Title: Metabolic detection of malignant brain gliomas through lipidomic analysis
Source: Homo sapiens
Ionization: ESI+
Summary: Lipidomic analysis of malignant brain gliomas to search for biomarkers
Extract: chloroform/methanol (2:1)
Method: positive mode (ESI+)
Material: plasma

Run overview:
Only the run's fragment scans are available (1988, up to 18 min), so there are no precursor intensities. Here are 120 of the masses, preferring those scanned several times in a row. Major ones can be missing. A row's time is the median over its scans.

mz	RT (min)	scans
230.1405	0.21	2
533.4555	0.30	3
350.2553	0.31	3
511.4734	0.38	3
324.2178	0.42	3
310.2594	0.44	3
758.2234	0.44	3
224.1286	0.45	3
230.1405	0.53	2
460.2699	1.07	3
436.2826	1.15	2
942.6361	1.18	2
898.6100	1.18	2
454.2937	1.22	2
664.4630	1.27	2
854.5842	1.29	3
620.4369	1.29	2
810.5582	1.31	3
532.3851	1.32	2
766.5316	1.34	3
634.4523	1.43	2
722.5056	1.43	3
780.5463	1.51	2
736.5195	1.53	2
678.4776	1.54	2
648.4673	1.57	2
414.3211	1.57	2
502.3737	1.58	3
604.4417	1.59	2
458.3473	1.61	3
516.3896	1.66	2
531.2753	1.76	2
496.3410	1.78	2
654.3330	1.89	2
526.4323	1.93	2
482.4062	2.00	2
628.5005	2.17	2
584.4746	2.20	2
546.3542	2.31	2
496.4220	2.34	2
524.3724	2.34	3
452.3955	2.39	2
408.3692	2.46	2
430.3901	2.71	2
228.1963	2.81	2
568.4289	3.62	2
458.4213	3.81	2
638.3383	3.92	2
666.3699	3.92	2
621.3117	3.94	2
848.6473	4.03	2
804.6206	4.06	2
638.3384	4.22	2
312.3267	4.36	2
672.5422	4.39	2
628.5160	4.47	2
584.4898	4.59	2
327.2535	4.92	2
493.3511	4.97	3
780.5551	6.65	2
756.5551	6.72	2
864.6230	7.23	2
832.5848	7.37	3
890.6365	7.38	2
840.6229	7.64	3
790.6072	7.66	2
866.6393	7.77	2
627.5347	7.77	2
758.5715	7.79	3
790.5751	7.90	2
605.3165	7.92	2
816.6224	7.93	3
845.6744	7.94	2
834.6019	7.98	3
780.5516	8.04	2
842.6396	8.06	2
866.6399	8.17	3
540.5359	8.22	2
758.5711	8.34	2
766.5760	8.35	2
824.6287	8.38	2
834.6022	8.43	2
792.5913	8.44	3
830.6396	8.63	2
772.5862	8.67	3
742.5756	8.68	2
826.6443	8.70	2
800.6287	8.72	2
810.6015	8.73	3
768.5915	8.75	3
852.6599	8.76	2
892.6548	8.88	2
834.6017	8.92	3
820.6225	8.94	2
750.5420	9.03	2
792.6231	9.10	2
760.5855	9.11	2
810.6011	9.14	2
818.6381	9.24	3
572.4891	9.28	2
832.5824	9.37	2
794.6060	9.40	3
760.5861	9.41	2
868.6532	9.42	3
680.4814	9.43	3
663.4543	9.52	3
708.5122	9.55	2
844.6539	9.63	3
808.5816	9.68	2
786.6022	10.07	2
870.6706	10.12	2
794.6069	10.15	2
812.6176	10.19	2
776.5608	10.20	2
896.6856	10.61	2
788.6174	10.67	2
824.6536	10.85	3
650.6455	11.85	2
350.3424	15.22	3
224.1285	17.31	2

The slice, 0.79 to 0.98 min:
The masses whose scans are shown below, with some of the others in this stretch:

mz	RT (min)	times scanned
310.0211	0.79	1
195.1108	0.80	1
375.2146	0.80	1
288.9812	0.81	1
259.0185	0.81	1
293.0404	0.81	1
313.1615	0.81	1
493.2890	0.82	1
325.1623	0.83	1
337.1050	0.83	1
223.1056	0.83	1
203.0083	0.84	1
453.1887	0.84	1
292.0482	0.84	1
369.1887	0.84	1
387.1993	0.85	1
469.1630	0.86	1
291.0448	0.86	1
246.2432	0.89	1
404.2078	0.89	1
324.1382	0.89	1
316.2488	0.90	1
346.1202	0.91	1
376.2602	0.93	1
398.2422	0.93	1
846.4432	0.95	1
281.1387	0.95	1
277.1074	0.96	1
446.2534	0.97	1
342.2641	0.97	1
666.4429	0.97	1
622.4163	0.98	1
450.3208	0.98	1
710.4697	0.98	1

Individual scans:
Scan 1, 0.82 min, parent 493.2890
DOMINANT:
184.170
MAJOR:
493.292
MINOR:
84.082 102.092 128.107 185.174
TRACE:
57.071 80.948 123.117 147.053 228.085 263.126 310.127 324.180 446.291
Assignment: Formula candidates: C30H41N2O2S+, score 0.31. Fragments with one fitting formula: 128.107 C7H14NO+, 102.092 C5H12NO+, 84.082 C5H10N+. Possible markers: 84.082 (lysine or pipecolate immonium).

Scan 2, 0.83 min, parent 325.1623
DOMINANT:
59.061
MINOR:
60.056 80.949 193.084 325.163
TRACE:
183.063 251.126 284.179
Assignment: Tentative composition C15H26NaO6+. The call may need more than this one scan. Much of the strong signal is not assigned to this ion.

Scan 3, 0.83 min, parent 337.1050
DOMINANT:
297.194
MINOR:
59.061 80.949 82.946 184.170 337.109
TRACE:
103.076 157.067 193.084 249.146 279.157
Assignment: Tentative composition C18H18NaO5+. The call may need more than this one scan. Much of the strong signal is not assigned to this ion.

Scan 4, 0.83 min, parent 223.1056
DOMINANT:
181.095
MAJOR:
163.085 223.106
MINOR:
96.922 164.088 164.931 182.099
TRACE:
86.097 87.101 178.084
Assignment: Losses from the precursor: C2H2O to 181.095, C2H4O2 to 163.085.

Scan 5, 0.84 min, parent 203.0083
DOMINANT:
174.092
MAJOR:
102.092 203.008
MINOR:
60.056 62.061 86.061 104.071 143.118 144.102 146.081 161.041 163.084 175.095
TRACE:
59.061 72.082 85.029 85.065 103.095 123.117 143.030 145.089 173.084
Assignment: Unassigned.

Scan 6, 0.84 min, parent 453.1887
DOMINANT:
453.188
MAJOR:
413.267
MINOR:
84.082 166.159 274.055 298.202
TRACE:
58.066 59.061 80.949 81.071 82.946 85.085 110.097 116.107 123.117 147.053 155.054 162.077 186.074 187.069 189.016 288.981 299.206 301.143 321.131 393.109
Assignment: Fragments with one fitting formula: 123.117 C9H15+, 116.107 C6H14NO+, 110.097 C7H12N+, 84.082 C5H10N+, 81.071 C6H9+. Possible markers: 84.082 (lysine or pipecolate immonium).

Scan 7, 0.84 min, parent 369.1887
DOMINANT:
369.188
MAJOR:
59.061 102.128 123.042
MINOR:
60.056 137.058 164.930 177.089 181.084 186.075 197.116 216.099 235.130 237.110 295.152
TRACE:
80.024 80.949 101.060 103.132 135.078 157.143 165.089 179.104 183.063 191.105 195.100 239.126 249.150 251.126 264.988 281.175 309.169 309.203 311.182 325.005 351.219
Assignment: Fragments with one fitting formula: 102.128 C6H16N+, 101.060 C5H9O2+, 80.024 C3H2N3+.

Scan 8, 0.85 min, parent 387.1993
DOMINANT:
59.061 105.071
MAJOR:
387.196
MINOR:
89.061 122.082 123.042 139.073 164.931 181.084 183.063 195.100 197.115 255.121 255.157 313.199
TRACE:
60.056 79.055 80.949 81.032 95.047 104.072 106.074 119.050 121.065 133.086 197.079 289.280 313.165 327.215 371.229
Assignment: Losses from the precursor: C5H8O4 to 255.157. Fragments with one fitting formula: 122.082 C4H12NO3+, 105.071 C8H9+, 89.061 C4H9O2+.

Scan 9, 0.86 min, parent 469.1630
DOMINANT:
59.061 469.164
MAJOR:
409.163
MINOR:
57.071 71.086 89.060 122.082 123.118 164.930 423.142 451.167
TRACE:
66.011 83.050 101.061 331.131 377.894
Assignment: Fragments with one fitting formula: 123.118 C9H15+, 122.082 C4H12NO3+, 89.060 C4H9O2+, 83.050 C5H7O+, 71.086 C5H11+.

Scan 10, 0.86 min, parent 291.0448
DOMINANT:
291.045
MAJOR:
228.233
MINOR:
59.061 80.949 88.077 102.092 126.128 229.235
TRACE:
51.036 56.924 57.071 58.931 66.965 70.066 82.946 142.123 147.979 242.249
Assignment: Likely inorganic or metal-containing ion. A better scan would help confirm this.

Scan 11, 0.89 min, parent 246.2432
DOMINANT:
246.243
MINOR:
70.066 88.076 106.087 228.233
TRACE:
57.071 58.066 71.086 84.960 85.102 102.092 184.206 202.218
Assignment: The ion is C14H32NO2+.
Peak assignments: 57.071 C4H9+ | 71.086 C5H11+ | 85.102 C6H13+ | 184.206 C12H26N+ | 202.218 C12H28NO+ | 228.233 C14H30NO+ | 246.243 precursor

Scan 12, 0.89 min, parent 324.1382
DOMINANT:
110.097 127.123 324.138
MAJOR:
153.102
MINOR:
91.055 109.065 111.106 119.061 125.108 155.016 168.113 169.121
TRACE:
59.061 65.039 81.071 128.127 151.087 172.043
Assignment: Gliclazide, C15H21N3O3S, [M+H]+, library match (level 2). SMILES Cc1ccc(S(=O)(=O)NC(=O)NN2CC3CCCC3C2)cc1.
Peak assignments: 81.071 C6H9+ | 91.055 C7H7+ from *c1ccc(C)cc1 | 109.065 C7H9O+ | 110.097 C7H12N+ from *N1CC2CCCC2C1 | 119.061 C7H7N2+ | 125.108 C7H13N2+ from *NN1CC2CCCC2C1 | 127.123 C7H15N2+ from *NN1CC2CCCC2C1 | 151.087 C8H11N2O+ | 153.102 C8H13N2O+ from *C(=O)NN1CC2CCCC2C1 | 155.016 C7H7O2S+ from *S(=O)(=O)c1ccc(C)cc1 | 168.113 C8H14N3O+ from *NC(=O)NN1CC2CCCC2C1 | 172.043 C7H10NO2S+ from *NS(=O)(=O)c1ccc(C)cc1 | 324.138 precursor

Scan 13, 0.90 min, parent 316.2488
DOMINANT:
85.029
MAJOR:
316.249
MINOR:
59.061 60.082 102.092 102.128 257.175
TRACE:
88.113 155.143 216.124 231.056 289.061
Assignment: Fragments are those of a acylcarnitine. Mass fits CAR 10:0, C17H33NO4, as [M+H]+.
Peak assignments: 60.082 C3H10N+ | 85.029 C4H5O2+ | 88.113 C5H14N+ | 102.092 C5H12NO+ | 102.128 C6H16N+ | 155.143 C10H19O+ | 257.175 C14H25O4+ | 316.249 precursor

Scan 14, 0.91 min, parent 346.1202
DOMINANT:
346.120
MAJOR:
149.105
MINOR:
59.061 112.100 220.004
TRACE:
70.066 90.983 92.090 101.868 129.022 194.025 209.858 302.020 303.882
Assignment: Comes out with scan 12, and the two masses fit one molecule, C15H21N3O3S, as [M+H]+ there and [M+Na]+ here. Likely Gliclazide, Cc1ccc(S(=O)(=O)NC(=O)NN2CC3CCCC3C2)cc1 (C15H21N3O3S, [M+Na]+). Class: Benzene and substituted derivatives.
Possible structures for C15H21N3O3S [M+Na]+ (probability): Gliclazide, Cc1ccc(S(=O)(=O)NC(=O)NN2CC3CCCC3C2)cc1 (0.73) | Cc1ccccc1S(=O)(=O)NC(=O)NN1CC2CCCC2C1 (0.10) | Cc1ccc(S(=O)(=O)NC(=O)NC23CCCC2CNC3)cc1 (0.03) | other (0.14)
Peak assignments: 59.061 C2H7N2+ | 70.066 C4H8N+ pyrrolinium (proline/pyrrolidine immonium) | 149.105 C7H14N2Na+ | 194.025 C7H9NNaO2S+ | 220.004 C8H7NNaO3S+ | 346.120 precursor

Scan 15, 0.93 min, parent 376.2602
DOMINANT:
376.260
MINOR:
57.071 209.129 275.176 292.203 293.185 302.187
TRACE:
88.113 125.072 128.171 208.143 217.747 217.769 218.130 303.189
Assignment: Likely CC(C)(C)C(=O)Nc1cc(NC(=O)C(C)(C)C)cc(NC(=O)C(C)(C)C)c1 (C21H33N3O3, [M+H]+). Class: Benzene and substituted derivatives.
Possible structures for C21H33N3O3 [M+H]+ (probability): CC(C)(C)C(=O)Nc1cc(NC(=O)C(C)(C)C)cc(NC(=O)C(C)(C)C)c1 (0.74) | other (0.26)
Peak assignments: 57.071 C4H9+ from *C(C)(C)C | 88.113 C5H14N+ | 125.072 C6H9N2O+ | 209.129 C11H17N2O2+ | 218.130 C12H16N3O+ | 275.176 C16H23N2O2+ from *c1cc(NC(=O)C(C)(C)C)cc(NC(=O)C(C)(C)C)c1 | 292.203 C16H26N3O2+ from *Nc1cc(NC(=O)C(C)(C)C)cc(NC(=O)C(C)(C)C)c1 | 302.187 C17H24N3O2+ | 376.260 precursor

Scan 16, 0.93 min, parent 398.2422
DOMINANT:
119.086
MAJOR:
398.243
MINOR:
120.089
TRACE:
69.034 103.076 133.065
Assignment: Elutes with scan 15, and the two masses fit one molecule, C21H33N3O3, as [M+H]+ there and [M+Na]+ here. The ion is then C21H33N3NaO3+.
Peak assignments: 69.034 C4H5O+ | 119.086 C9H11+ | 398.243 precursor

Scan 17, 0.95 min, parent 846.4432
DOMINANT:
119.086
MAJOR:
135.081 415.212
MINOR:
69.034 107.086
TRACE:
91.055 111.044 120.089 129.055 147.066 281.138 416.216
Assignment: Tentative composition C48H64NO12+. This ion alone may not settle the call.
Peak assignments: 69.034 C4H5O+ | 107.086 C8H11+ | 119.086 C9H11+ | 135.081 C9H11O+ | 415.212 C24H31O6+

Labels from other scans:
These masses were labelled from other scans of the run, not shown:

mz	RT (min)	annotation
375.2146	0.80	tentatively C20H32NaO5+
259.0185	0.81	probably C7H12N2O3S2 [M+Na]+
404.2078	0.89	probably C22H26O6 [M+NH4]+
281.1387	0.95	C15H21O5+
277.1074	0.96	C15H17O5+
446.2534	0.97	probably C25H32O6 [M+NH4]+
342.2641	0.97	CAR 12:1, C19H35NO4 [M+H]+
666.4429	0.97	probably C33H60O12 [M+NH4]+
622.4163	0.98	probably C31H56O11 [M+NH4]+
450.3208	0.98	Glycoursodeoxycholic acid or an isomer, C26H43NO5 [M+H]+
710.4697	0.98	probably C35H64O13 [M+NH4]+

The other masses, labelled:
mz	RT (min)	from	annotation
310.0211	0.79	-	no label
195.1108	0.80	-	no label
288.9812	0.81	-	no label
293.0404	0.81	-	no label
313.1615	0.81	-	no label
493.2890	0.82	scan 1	no label
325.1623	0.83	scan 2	tentatively C15H26NaO6+ (the spectrum may be mixed)
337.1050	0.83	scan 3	tentatively C18H18NaO5+ (the spectrum may be mixed)
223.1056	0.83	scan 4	no label
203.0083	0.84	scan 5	no label
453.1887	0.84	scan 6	no label
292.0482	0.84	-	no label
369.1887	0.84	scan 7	no label
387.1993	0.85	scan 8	no label
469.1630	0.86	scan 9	no label
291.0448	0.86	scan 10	probably an inorganic or metal-containing ion
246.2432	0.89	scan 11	C14H32NO2+
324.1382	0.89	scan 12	putatively Gliclazide, C15H21N3O3S [M+H]+
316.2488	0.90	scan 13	CAR 10:0, C17H33NO4 [M+H]+
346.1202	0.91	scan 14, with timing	probably [M+Na]+ of the molecule that gives 324.1382 (putatively Gliclazide)
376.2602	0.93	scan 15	likely CC(C)(C)C(=O)Nc1cc(NC(=O)C(C)(C)C)cc(NC(=O)C(C)(C)C)c1, C21H33N3O3 [M+H]+, usually a lab contaminant
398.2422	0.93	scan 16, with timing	probably [M+Na]+ of the molecule that gives 376.2602 (C21H33N3O3), usually a lab contaminant
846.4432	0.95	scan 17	tentatively C48H64NO12+

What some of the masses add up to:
- At 0.89 min, 2 masses probably come from one molecule, putatively Gliclazide (C15H21N3O3S): 324.1382 [M+H]+ and 346.1202 [M+Na]+.
- At 0.93 min, 2 masses probably come from one molecule, likely CC(C)(C)C(=O)Nc1cc(NC(=O)C(C)(C)C)cc(NC(=O)C(C)(C)C)c1 (C21H33N3O3), usually a lab contaminant: 376.2602 [M+H]+ and 398.2422 [M+Na]+.